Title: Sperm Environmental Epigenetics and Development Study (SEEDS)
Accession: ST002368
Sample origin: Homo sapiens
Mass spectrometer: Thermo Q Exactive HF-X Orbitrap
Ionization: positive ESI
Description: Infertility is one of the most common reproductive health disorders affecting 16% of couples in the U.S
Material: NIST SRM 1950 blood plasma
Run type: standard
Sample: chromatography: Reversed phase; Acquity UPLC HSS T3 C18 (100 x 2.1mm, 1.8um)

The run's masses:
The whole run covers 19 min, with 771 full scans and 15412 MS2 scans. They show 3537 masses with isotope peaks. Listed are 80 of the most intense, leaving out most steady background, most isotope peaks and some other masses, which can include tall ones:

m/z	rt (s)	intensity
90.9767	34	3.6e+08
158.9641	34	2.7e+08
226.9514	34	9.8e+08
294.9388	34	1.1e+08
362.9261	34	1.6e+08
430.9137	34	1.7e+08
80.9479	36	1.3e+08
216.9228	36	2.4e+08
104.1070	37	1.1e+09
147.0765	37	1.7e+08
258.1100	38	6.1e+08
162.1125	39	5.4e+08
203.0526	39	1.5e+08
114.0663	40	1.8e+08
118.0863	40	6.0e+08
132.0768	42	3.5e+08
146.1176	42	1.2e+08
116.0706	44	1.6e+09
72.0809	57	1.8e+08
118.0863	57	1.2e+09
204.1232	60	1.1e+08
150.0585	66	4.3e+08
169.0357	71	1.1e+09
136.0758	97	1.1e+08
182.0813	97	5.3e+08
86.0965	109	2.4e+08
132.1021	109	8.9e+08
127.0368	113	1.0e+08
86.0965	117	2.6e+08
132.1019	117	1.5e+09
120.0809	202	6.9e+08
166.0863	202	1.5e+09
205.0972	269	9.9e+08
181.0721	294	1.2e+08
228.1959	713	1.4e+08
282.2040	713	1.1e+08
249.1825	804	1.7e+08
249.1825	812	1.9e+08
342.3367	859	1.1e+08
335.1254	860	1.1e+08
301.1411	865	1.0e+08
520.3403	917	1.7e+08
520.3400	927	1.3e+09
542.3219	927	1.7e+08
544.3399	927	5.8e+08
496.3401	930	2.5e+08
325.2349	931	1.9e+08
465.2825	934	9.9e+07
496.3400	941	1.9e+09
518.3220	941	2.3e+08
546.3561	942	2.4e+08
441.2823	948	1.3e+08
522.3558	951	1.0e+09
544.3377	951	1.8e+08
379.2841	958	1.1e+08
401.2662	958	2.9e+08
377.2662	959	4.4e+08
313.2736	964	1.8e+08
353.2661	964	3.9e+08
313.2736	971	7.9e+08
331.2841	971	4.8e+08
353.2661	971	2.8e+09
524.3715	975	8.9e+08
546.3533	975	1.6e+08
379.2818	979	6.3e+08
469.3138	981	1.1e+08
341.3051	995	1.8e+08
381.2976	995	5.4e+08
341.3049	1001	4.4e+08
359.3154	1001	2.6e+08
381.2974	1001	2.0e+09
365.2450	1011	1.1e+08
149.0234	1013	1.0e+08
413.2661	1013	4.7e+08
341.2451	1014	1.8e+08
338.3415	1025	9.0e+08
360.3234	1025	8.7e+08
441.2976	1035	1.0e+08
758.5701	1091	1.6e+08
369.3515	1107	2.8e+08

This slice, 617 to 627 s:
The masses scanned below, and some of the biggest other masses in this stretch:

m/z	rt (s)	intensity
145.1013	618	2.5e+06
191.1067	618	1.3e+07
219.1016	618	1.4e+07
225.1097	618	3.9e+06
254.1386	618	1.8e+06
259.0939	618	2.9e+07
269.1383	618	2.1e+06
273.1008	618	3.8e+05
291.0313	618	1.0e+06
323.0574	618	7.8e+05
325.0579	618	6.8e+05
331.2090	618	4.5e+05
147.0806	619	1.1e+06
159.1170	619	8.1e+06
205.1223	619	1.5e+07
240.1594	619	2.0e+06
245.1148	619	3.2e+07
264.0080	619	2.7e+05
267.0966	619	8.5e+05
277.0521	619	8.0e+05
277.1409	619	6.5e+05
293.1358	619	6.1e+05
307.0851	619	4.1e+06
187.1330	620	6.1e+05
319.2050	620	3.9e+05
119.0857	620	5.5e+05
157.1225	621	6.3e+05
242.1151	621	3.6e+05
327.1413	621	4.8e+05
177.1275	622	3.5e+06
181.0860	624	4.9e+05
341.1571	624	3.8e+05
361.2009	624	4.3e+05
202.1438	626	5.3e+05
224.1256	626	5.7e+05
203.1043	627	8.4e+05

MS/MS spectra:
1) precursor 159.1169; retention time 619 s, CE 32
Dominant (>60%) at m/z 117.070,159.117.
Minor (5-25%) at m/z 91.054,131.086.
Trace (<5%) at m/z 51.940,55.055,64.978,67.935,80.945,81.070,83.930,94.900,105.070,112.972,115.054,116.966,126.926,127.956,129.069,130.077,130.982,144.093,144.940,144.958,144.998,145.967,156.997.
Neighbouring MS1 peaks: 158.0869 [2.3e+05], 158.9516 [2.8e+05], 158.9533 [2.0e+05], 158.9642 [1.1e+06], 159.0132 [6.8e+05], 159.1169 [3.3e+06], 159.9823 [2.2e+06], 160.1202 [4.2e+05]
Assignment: The ion is C12H15+. Possibly formed in the source.
Fragment ions:
m/z 91.054 C7H7+ (C5H8 lost)
m/z 117.070 C9H9+ (C3H6 lost)
m/z 131.086 C10H11+ (C2H4 lost)
m/z 159.117 precursor

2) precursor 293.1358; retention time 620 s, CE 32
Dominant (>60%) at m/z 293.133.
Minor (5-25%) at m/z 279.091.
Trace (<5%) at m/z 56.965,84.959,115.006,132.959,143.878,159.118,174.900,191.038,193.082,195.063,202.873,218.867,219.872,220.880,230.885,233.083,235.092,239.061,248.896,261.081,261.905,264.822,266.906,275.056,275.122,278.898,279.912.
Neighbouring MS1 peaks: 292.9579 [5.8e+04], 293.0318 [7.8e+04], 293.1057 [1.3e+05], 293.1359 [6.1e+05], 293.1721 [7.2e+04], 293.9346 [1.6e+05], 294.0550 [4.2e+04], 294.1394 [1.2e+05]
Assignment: Likely inorganic or metal-containing ion. This scan alone may not settle the call.

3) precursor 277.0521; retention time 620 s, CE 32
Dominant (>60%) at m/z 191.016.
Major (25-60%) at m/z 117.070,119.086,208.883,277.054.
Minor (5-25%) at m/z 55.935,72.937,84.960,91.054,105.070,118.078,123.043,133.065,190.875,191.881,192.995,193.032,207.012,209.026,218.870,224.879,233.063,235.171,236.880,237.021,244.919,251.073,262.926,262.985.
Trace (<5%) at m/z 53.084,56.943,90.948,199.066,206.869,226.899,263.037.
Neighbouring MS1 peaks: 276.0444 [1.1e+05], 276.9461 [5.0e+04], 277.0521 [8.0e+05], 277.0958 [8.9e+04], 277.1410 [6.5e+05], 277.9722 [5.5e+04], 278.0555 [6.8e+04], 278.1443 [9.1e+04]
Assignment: Low-mass fragments fit 119.086 C9H11+, 117.070 C9H9+, 105.070 C8H9+, 91.054 C7H7+. Formula candidates: C8H14N4O3PS+ 0.21. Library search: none. The spectrum may be mixed.

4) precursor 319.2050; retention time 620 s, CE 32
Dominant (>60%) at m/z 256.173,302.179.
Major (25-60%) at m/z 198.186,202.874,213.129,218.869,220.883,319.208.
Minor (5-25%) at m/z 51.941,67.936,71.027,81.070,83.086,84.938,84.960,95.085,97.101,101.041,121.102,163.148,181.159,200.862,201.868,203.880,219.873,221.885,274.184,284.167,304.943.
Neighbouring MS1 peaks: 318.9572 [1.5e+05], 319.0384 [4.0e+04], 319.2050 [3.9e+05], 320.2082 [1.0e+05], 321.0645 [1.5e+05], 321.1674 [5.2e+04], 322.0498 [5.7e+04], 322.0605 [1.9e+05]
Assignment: Losses from the precursor: NH3 to 302.179, CH3NO to 274.184. Low-mass fragments fit 163.148 C12H19+, 121.102 C9H13+, 97.101 C7H13+, 95.085 C7H11+, 83.086 C6H11+, 81.070 C6H9+. No formula scored well. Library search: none.

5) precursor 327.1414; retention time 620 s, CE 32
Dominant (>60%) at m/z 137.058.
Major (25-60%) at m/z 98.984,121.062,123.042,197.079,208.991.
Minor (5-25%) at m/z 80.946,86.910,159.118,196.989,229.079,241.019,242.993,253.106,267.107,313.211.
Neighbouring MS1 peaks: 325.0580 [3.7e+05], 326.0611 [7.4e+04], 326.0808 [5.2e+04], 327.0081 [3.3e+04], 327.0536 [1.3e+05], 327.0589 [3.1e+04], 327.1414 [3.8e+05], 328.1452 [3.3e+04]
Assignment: Formula candidates: C14H24NaO7+ 0.47. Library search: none.

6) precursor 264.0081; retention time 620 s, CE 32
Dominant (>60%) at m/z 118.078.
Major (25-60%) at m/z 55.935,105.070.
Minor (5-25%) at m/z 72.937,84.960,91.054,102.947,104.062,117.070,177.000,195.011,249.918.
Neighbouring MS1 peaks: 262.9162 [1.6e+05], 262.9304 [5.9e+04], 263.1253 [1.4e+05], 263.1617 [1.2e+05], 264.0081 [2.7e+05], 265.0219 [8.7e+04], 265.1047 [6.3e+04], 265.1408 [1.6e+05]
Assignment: No formula scored well. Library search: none.

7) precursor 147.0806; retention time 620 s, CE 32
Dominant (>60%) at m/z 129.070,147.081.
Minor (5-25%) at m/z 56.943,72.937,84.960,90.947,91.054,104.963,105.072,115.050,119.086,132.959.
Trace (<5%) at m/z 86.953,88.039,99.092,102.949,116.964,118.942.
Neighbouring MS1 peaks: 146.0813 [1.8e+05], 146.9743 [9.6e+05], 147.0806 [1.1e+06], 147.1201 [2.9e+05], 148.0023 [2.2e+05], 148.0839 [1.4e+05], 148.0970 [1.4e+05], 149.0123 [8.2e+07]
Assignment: C10H11O+; most likely C10H10O as [M+H]+. No structure assigned.
Fragment ions:
m/z 91.054 C7H7+ (C3H4O lost)
m/z 119.086 C9H11+ (CO lost)
m/z 129.070 C10H9+ (H2O lost)
m/z 147.081 precursor

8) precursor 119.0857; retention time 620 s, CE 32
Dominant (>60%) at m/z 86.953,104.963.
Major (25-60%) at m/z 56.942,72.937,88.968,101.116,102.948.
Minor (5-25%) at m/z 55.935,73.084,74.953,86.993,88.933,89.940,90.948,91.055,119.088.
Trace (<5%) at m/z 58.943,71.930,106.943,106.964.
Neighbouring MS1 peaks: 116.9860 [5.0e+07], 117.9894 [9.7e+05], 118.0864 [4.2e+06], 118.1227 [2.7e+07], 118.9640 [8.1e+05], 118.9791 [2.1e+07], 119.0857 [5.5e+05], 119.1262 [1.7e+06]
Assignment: The ion is C9H11+. Possibly formed in the source. Some main peaks are unassigned, so the spectrum may be mixed. The spectrum may be mixed.

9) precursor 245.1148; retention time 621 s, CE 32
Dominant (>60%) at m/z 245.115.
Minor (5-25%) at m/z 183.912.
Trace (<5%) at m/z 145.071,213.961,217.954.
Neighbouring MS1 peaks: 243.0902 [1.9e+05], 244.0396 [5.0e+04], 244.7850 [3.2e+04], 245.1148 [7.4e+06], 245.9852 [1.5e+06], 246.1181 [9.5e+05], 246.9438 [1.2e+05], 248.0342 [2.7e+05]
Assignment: Likely inorganic or metal-containing ion. This scan alone may not settle the call.

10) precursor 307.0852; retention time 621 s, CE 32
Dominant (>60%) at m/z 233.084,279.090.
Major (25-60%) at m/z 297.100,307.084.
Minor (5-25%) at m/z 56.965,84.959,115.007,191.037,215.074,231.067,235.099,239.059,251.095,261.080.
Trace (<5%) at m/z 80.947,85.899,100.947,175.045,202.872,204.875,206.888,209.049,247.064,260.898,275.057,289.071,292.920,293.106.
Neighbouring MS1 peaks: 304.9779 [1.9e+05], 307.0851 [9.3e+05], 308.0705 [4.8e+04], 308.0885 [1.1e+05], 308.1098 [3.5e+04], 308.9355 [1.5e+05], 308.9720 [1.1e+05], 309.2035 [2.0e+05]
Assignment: Reads as calcium adduct ion (CaC14H19O5+).

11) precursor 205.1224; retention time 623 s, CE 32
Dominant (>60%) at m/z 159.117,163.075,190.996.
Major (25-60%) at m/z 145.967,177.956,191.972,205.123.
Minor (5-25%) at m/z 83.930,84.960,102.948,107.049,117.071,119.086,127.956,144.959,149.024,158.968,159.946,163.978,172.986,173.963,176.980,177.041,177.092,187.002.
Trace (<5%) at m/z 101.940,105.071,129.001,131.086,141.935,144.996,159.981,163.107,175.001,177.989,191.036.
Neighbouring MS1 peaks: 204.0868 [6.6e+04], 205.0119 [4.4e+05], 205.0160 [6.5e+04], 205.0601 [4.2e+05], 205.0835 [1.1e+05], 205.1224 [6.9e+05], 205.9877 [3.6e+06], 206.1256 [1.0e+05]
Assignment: Tentatively 2-Hydroxyibuprofen, CC(C(=O)O)c1ccc(CC(C)(C)O)cc1 (C13H18O3, [M+H-H2O]+). Some main peaks are unassigned, so the spectrum may be mixed. The spectrum may be mixed.

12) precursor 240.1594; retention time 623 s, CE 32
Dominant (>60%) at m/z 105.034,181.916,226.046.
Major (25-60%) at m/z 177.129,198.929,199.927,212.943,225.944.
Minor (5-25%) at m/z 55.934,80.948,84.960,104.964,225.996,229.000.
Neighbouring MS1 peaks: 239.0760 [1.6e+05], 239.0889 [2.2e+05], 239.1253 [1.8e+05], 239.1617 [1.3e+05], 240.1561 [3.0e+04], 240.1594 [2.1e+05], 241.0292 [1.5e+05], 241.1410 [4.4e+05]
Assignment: Elutes with scan 11, and together they fit one molecule, C13H18O3, as [M+H-H2O]+ there and [M+NH4]+ here. So this ion is probably C13H22NO3+.

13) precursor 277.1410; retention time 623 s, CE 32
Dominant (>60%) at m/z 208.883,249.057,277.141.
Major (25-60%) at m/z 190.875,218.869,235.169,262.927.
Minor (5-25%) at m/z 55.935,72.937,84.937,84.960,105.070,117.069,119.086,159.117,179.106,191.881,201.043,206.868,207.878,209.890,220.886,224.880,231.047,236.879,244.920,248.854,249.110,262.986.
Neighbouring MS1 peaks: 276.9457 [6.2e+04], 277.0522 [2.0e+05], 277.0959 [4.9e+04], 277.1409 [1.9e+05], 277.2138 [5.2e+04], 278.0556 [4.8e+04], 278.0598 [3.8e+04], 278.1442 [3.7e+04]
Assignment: Likely inorganic or metal-containing ion. This scan alone may not settle the call. The spectrum may be mixed.

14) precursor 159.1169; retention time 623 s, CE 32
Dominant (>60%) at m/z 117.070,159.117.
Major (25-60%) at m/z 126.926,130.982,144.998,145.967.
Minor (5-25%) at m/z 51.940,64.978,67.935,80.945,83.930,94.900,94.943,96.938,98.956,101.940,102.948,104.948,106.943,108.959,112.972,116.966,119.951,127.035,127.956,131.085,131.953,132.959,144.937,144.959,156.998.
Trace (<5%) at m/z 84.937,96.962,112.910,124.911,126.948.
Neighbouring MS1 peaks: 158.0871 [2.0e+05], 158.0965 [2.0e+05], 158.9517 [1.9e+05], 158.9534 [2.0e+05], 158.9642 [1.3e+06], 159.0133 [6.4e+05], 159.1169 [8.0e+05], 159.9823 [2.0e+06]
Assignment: The ion is C12H15+. This scan alone may not settle the call. The spectrum may be mixed.

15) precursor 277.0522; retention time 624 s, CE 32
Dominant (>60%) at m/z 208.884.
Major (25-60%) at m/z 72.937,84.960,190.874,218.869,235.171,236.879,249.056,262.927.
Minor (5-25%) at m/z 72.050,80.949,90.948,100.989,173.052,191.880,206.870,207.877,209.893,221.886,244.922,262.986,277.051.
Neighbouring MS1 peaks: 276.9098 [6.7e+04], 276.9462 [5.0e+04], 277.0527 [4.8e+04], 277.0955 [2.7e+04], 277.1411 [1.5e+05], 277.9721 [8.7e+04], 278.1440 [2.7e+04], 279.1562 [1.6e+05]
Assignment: Likely inorganic or metal-containing ion. The spectrum may be mixed.

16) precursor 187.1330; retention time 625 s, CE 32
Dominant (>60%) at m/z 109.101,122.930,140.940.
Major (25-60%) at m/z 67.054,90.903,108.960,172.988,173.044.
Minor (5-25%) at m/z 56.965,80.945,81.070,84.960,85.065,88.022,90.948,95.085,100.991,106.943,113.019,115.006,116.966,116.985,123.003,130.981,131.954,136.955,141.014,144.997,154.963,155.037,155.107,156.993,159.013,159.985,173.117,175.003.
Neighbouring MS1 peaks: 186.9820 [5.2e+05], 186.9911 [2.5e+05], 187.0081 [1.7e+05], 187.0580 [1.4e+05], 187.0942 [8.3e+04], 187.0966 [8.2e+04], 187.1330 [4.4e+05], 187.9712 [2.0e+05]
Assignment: Best ion formula, uncertain: C10H19O3+. This ion alone may not settle the call. Some main peaks are unassigned, so the spectrum may be mixed. The spectrum may be mixed.

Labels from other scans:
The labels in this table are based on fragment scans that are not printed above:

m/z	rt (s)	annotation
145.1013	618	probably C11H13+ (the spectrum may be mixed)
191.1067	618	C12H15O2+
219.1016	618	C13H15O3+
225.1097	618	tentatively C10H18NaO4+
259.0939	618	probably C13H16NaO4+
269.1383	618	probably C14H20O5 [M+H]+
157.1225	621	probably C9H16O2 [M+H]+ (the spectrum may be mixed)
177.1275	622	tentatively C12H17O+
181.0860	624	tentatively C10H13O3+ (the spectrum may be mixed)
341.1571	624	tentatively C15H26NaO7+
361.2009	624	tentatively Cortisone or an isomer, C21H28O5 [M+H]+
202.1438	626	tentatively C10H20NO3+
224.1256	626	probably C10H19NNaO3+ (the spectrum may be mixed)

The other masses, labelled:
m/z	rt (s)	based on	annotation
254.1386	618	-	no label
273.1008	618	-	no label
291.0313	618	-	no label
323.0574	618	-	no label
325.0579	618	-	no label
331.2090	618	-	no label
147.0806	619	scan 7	probably C10H10O [M+H]+
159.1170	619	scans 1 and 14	C12H15+
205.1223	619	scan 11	tentatively 2-Hydroxyibuprofen, C13H18O3 [M+H-H2O]+ (the spectrum may be mixed)
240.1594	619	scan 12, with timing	probably [M+NH4]+ of the molecule that gives 205.1223 (tentatively 2-Hydroxyibuprofen)
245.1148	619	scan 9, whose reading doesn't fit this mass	no label
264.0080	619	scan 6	no label
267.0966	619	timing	probably [M+2Na-H]+ of the molecule that gives 205.1223 (tentatively 2-Hydroxyibuprofen)
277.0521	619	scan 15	probably an inorganic or metal-containing ion
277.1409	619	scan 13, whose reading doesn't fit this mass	no label
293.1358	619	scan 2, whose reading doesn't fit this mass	no label
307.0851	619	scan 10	probably a calcium adduct ion
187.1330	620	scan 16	tentatively C10H19O3+ (the spectrum may be mixed)
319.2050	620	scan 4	no label
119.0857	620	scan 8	probably C9H11+ (the spectrum may be mixed)
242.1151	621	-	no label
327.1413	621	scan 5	no label
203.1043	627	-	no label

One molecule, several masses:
- At 619 s, 3 masses probably come from one molecule, tentatively 2-Hydroxyibuprofen (C13H18O3): 205.1223 [M+H-H2O]+, 240.1594 [M+NH4]+ and 267.0966 [M+2Na-H]+.